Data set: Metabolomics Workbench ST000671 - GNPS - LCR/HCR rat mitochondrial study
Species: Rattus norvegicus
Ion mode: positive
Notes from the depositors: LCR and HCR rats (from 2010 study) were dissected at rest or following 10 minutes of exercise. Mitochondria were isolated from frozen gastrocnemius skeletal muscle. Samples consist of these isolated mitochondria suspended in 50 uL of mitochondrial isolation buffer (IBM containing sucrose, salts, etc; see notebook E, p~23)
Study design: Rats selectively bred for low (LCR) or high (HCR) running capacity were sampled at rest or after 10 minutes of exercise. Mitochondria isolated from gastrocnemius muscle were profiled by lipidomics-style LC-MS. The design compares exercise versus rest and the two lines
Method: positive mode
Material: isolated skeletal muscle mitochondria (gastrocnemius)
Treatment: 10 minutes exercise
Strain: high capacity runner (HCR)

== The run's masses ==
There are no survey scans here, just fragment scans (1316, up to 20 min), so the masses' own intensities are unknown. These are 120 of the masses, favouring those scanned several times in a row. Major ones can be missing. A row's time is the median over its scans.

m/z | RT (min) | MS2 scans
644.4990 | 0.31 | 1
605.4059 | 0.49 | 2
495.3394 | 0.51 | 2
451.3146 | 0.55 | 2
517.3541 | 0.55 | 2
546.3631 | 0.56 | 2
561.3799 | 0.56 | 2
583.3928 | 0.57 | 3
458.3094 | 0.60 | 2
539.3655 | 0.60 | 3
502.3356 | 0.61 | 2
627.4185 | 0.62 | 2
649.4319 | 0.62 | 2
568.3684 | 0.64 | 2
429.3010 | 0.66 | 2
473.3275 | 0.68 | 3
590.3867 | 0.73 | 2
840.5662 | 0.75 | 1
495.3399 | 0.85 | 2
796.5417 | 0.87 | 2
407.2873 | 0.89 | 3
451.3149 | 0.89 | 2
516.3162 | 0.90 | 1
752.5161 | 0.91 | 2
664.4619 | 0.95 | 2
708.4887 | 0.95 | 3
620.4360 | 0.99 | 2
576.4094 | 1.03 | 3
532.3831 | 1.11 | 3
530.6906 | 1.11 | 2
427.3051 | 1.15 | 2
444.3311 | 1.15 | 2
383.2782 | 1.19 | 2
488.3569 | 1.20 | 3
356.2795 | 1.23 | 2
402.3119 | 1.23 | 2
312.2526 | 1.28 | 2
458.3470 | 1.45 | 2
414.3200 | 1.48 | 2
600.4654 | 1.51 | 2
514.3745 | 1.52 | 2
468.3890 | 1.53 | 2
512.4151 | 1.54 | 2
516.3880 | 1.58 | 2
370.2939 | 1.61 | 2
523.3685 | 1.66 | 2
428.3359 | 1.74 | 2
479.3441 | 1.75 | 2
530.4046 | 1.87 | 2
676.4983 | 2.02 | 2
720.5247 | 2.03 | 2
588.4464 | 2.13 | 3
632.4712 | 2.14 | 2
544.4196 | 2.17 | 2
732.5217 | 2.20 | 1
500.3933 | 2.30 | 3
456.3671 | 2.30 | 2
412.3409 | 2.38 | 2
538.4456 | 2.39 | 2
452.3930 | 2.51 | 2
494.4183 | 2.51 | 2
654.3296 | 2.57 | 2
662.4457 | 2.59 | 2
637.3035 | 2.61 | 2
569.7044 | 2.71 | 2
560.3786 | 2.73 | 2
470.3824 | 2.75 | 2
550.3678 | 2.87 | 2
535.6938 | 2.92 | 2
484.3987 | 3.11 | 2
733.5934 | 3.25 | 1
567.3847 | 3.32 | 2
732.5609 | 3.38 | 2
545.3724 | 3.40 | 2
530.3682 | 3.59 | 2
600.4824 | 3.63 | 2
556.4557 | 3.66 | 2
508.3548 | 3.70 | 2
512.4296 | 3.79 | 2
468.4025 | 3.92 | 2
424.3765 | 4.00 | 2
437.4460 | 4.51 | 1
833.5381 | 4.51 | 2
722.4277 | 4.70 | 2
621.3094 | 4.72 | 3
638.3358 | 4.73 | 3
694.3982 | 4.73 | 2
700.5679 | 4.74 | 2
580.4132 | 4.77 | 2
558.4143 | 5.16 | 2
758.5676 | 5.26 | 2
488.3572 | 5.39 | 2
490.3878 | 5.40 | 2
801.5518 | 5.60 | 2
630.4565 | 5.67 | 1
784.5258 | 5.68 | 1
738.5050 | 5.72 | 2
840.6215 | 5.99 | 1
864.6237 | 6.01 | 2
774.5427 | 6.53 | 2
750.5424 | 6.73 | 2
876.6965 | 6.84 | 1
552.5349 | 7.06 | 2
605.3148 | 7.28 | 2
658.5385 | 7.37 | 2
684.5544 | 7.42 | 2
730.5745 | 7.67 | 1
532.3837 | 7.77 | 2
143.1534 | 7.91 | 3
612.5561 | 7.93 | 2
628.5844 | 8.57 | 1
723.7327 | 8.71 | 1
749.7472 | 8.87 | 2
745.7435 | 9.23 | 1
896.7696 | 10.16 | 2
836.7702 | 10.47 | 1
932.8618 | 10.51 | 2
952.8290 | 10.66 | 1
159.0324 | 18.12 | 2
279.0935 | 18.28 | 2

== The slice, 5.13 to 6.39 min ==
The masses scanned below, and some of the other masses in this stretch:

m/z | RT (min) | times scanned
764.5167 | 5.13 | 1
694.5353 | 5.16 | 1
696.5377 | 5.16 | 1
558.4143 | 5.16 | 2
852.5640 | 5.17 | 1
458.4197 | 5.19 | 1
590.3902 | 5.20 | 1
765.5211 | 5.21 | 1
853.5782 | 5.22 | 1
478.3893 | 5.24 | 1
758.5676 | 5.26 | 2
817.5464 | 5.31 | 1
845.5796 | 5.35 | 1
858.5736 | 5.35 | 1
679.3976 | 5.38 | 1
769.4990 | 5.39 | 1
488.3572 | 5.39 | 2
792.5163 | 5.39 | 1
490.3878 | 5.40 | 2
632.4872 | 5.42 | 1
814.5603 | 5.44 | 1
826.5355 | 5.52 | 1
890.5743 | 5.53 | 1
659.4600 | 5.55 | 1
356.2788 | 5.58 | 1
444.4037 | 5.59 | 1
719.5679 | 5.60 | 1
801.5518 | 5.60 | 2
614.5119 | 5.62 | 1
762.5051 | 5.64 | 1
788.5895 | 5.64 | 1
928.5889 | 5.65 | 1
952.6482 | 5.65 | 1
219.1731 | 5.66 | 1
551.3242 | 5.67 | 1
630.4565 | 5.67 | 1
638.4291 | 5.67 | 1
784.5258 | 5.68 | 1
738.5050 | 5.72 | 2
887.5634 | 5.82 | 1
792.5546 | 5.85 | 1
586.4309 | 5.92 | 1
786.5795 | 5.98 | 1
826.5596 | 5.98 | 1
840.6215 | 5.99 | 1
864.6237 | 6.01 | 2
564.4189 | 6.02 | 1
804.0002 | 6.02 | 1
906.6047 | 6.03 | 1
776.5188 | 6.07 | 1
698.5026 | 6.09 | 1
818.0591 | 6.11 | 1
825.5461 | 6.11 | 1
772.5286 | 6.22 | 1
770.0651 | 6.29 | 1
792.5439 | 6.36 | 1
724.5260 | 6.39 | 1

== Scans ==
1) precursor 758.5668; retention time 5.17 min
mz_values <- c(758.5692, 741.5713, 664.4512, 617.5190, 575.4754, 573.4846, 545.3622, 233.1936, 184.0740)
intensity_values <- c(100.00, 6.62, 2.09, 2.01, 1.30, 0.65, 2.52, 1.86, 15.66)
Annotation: [M+H]+ of PC 34:2, C42H80NO8P (rule-based lipid annotation).
Fragment ions:
  m/z 184.0740 C5H15NO4P+
  m/z 545.3622 C29H54O7P+
  m/z 573.4846 C37H65O4+
  m/z 758.5692 C42H81NO8P+ precursor

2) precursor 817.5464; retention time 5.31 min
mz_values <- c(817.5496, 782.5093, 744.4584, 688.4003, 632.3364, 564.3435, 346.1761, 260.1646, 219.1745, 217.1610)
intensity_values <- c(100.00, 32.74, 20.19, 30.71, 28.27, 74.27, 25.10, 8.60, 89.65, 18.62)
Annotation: Likely formula C48H69N3O7 ([M+NH4]+, ion C48H73N4O7+). Class: Benzene and substituted derivatives.
Structure candidates for C48H69N3O7 [M+NH4]+, most likely first:
  CC(C)(C)c1cc(Cn2c(=O)n(Cc3cc(C(C)(C)C)c(O)c(C(C)(C)C)c3)c(=O)n(C(O)c3cc(C(C)(C)C)c(O)c(C(C)(C)C)c3)c2=O)cc(C(C)(C)C)c1O (in silico) (12%)
  CC(C)(C)c1cc(Cn2c(=O)n(Cc3cc(C(C)(C)C)c(O)c(C(C)(C)C)c3)c(=O)n(Cc3cc(C(C)(C)C)c(O)c(C(C)(C)CO)c3)c2=O)cc(C(C)(C)C)c1O (in silico) (4%)
  something else (84%)
Fragment ions:
  m/z 219.1745 C15H23O+
  m/z 260.1646 C16H22NO2+
  m/z 346.1761 C18H24N3O4+
  m/z 564.3435 C33H46N3O5+
  m/z 744.4584 C44H62N3O7+ loss of C4H11N
  m/z 782.5093 C48H68N3O6+ loss of H2O + NH3
  m/z 817.5496 C48H73N4O7+ precursor

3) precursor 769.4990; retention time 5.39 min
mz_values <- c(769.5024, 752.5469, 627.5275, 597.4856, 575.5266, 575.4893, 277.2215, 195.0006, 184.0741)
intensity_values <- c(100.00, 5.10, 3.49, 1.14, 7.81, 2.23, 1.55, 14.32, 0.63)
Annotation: Ion formula probably C40H75NaO10P+.

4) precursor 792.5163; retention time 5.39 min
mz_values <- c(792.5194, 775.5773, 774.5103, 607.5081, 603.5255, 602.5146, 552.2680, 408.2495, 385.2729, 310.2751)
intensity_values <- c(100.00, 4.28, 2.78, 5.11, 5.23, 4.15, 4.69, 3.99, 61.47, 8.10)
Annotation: A weak lead: PS O-38:7, C44H74NO9P, [M+H]+.
Fragment ions:
  m/z 310.2751 C19H36NO2+
  m/z 408.2495 C19H39NO6P+
  m/z 552.2680 C28H43NO8P+
  m/z 602.5146 C38H68NO4+
  m/z 792.5194 C44H75NO9P+ precursor

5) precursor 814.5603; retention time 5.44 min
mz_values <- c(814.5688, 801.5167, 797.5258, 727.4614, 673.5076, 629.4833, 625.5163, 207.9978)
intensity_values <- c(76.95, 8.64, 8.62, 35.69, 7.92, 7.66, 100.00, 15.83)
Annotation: PG 38:5, C44H77O10P, [M+NH4]+; phosphatidylglycerol (or its isomer BMP) by its class-specific fragments. Only the total of carbons and double bonds is known.

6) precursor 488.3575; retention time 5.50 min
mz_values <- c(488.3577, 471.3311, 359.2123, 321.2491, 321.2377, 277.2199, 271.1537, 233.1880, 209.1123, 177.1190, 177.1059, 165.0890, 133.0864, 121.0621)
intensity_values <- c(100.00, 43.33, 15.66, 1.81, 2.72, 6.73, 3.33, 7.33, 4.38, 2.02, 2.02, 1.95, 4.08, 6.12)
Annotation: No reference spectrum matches. Formula: undetermined. Losses from the precursor: NH3 to 471.3311. By mass alone: 133.0864 C6H13O3+.

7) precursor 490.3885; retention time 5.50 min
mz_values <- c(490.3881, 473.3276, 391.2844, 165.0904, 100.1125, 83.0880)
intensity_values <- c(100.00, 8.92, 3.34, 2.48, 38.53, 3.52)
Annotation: Likely formula C30H51NO4 ([M+H]+, ion C30H52NO4+).
Fragment ions:
  m/z 100.1125 C6H14N+
  m/z 165.0904 C10H13O2+
  m/z 391.2844 C24H39O4+ loss of C6H13N
  m/z 490.3881 C30H52NO4+ precursor

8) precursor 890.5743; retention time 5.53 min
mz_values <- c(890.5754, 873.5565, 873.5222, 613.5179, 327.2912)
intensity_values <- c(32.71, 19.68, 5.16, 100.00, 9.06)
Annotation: Level 3: PI 37:4 | C46H81O13P | [M+NH4]+.
Fragment ions:
  m/z 613.5179 C40H69O4+
  m/z 890.5754 C46H85NO13P+ precursor

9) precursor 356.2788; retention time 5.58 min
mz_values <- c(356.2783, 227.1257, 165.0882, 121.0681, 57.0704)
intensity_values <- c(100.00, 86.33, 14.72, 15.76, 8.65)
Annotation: Ion formula probably C20H38NO4+. This scan alone may not settle the call.

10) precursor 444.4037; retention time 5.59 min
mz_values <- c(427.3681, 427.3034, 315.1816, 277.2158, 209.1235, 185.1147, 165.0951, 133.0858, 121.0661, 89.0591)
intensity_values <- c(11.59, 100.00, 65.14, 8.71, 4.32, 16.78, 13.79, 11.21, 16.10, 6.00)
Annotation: The ion is C26H54NO4+. This scan alone may not settle the call. Much of the strong signal is not assigned to this ion.

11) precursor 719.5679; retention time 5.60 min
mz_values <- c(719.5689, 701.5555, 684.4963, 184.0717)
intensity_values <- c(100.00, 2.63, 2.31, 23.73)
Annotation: Likely formula C39H79N2O7P ([M+H]+, ion C39H80N2O7P+).
Fragment ions:
  m/z 701.5555 C39H78N2O6P+ loss of H2O
  m/z 719.5689 C39H80N2O7P+ precursor

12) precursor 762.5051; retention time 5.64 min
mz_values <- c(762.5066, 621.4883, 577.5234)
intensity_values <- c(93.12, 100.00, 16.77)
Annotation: Lipid: PE 38:7 (C43H72NO8P, [M+H]+).
Fragment ions:
  m/z 577.5234 C40H67NO+•
  m/z 621.4883 C41H65O4+
  m/z 762.5066 C43H73NO8P+ precursor

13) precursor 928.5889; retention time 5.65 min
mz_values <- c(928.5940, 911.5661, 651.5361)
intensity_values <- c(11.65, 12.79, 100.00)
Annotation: The ion is C49H87NO13P+. Class: Glycerophospholipids.
Fragment ions:
  m/z 911.5661 C49H84O13P+ loss of NH3
  m/z 928.5940 C49H87NO13P+ precursor

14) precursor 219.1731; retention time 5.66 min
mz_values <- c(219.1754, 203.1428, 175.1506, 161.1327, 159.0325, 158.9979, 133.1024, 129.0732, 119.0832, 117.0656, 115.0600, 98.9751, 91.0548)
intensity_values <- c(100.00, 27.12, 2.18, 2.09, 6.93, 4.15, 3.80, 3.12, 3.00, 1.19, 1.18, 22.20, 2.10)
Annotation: The ion is C15H23O+. This scan alone may not settle the call.

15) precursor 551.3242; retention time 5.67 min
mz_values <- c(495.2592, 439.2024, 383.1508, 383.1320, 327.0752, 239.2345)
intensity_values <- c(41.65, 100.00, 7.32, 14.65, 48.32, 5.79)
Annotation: Ion formula probably C34H48O4P+. This scan alone may not settle the call.

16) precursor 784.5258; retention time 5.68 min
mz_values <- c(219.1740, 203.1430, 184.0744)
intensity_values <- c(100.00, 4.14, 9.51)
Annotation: Ion formula probably C48H70N3O6+. Class: Benzene and substituted derivatives.
Fragment ions:
  m/z 203.1430 C14H19O+
  m/z 219.1740 C15H23O+

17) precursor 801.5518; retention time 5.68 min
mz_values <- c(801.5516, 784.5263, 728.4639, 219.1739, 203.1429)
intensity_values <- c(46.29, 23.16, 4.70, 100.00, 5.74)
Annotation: [M+NH4]+ of C48H69N3O6; best candidate, uncertain: Irganox 3114, CC(C)(C)c1cc(Cn2c(=O)n(Cc3cc(C(C)(C)C)c(O)c(C(C)(C)C)c3)c(=O)n(Cc3cc(C(C)(C)C)c(O)c(C(C)(C)C)c3)c2=O)cc(C(C)(C)C)c1O. Class: Benzene and substituted derivatives.
Structure candidates for C48H69N3O6 [M+NH4]+, most likely first:
  Irganox 3114, CC(C)(C)c1cc(Cn2c(=O)n(Cc3cc(C(C)(C)C)c(O)c(C(C)(C)C)c3)c(=O)n(Cc3cc(C(C)(C)C)c(O)c(C(C)(C)C)c3)c2=O)cc(C(C)(C)C)c1O (66%)
  something else (34%)
Fragment ions:
  m/z 203.1429 C14H19O+
  m/z 219.1739 C15H23O+
  m/z 728.4639 C44H62N3O6+ loss of C4H11N
  m/z 784.5263 C48H70N3O6+ loss of NH3
  m/z 801.5516 C48H73N4O6+ precursor

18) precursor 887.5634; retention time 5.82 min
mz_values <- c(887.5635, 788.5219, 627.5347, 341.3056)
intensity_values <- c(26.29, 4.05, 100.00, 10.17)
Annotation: A weak lead: PI 38:4, C47H83O13P, [M+H]+.
Fragment ions:
  m/z 341.3056 C21H41O3+
  m/z 627.5347 C41H71O4+
  m/z 887.5635 C47H84O13P+ precursor

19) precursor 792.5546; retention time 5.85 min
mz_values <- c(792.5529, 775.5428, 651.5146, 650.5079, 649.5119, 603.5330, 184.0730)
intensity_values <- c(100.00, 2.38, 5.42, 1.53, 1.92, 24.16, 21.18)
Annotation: Ion formula probably C45H79NO8P+.
Fragment ions:
  m/z 184.0730 C5H15NO4P+
  m/z 603.5330 C39H71O4+
  m/z 792.5529 C45H79NO8P+ precursor

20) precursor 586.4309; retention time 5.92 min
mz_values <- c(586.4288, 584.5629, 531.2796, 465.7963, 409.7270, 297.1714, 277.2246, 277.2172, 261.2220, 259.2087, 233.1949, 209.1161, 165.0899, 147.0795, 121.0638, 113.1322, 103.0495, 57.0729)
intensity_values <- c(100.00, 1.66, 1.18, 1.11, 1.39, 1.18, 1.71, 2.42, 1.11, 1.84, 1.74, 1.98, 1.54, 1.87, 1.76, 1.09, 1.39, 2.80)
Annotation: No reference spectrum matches. Formula: undetermined. By mass alone: 113.1322 C8H17+, 103.0495 C3H7N2O2+.

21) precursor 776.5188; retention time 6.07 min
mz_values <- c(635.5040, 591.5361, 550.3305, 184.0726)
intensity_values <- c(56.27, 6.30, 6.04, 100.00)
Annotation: Ion formula probably C44H75NO8P+.
Fragment ions:
  m/z 184.0726 C5H15NO4P+
  m/z 550.3305 C30H49NO6P+
  m/z 635.5040 C42H67O4+

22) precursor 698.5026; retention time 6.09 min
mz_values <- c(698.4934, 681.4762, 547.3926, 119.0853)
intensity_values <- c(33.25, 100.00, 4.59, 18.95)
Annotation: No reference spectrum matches. Formula: undetermined. Losses from the precursor: NH3 to 681.4762. By mass alone: 119.0853 C9H11+.

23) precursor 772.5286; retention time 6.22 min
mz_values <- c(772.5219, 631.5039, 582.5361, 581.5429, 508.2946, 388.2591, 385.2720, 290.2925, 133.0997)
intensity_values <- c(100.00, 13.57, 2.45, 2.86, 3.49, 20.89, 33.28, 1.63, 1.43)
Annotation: A weak lead: PE O-40:9, C45H74NO7P, [M+H]+.
Fragment ions:
  m/z 388.2591 C20H39NO4P+
  m/z 508.2946 C28H45O6P+•
  m/z 772.5219 C45H75NO7P+ precursor

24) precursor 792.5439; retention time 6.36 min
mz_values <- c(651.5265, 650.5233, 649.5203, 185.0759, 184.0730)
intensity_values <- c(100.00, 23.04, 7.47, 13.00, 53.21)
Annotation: Ion formula probably C45H77NO8P+. The selected precursor is its M+2 isotope peak.

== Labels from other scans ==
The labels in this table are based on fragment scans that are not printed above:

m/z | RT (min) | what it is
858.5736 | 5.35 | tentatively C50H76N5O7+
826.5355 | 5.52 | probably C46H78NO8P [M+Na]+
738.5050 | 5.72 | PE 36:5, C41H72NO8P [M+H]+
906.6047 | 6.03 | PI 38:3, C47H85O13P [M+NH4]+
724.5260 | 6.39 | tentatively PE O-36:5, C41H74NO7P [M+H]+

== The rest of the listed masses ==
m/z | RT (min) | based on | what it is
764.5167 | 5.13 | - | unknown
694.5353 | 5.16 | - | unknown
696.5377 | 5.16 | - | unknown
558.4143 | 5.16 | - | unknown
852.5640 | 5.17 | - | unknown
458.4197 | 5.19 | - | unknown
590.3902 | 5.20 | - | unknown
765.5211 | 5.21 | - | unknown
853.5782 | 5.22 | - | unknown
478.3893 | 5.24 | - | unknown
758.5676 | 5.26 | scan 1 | PC 34:2, C42H80NO8P [M+H]+
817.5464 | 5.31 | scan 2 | probably C48H69N3O7 [M+NH4]+
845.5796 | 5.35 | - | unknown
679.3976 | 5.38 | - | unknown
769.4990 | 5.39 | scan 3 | tentatively C40H75NaO10P+
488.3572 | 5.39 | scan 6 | unknown
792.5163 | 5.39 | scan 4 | tentatively PS O-38:7, C44H74NO9P [M+H]+
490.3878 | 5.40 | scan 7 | probably C30H51NO4 [M+H]+
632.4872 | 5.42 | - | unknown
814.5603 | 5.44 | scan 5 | PG 38:5 or its isomer BMP, C44H77O10P [M+NH4]+
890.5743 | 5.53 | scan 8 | PI 37:4, C46H81O13P [M+NH4]+
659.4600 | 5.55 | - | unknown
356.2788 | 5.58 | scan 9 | tentatively C20H38NO4+
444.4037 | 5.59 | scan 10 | probably C26H54NO4+ (the spectrum may be mixed)
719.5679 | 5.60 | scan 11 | probably C39H79N2O7P [M+H]+
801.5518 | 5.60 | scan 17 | tentatively Irganox 3114, C48H69N3O6 [M+NH4]+, usually a lab contaminant
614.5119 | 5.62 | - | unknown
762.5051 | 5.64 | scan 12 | PE 38:7, C43H72NO8P [M+H]+
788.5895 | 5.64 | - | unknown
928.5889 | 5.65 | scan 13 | C49H87NO13P+
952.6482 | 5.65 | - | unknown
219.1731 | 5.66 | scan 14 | probably C15H23O+
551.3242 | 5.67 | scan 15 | tentatively C34H48O4P+
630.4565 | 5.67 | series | likely a PEG-type polymer or detergent, one of a series with steps of C2H4O
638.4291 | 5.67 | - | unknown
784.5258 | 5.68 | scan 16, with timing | probably [M+H]+ of the molecule that gives 801.5518 (tentatively Irganox 3114), usually a lab contaminant
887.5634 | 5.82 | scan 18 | tentatively PI 38:4, C47H83O13P [M+H]+
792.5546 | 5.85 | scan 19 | tentatively C45H79NO8P+
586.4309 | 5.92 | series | likely a PEG-type polymer or detergent, one of a series with steps of C2H4O
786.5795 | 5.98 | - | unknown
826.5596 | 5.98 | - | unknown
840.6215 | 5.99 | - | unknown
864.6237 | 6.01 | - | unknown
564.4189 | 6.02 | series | likely a PEG-type polymer or detergent, one of a series with steps of C2H4O
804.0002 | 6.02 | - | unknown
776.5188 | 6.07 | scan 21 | tentatively C44H75NO8P+
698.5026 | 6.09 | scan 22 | unknown
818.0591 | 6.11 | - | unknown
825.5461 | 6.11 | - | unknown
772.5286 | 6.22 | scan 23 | tentatively PE O-40:9, C45H74NO7P [M+H]+
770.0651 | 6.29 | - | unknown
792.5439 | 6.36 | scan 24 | perhaps an isotope peak of C45H77NO8P+

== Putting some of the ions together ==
- At 5.60 min, 2 masses probably come from one molecule, tentatively Irganox 3114 (C48H69N3O6), usually a lab contaminant: 801.5518 [M+NH4]+ and 784.5258 [M+H]+.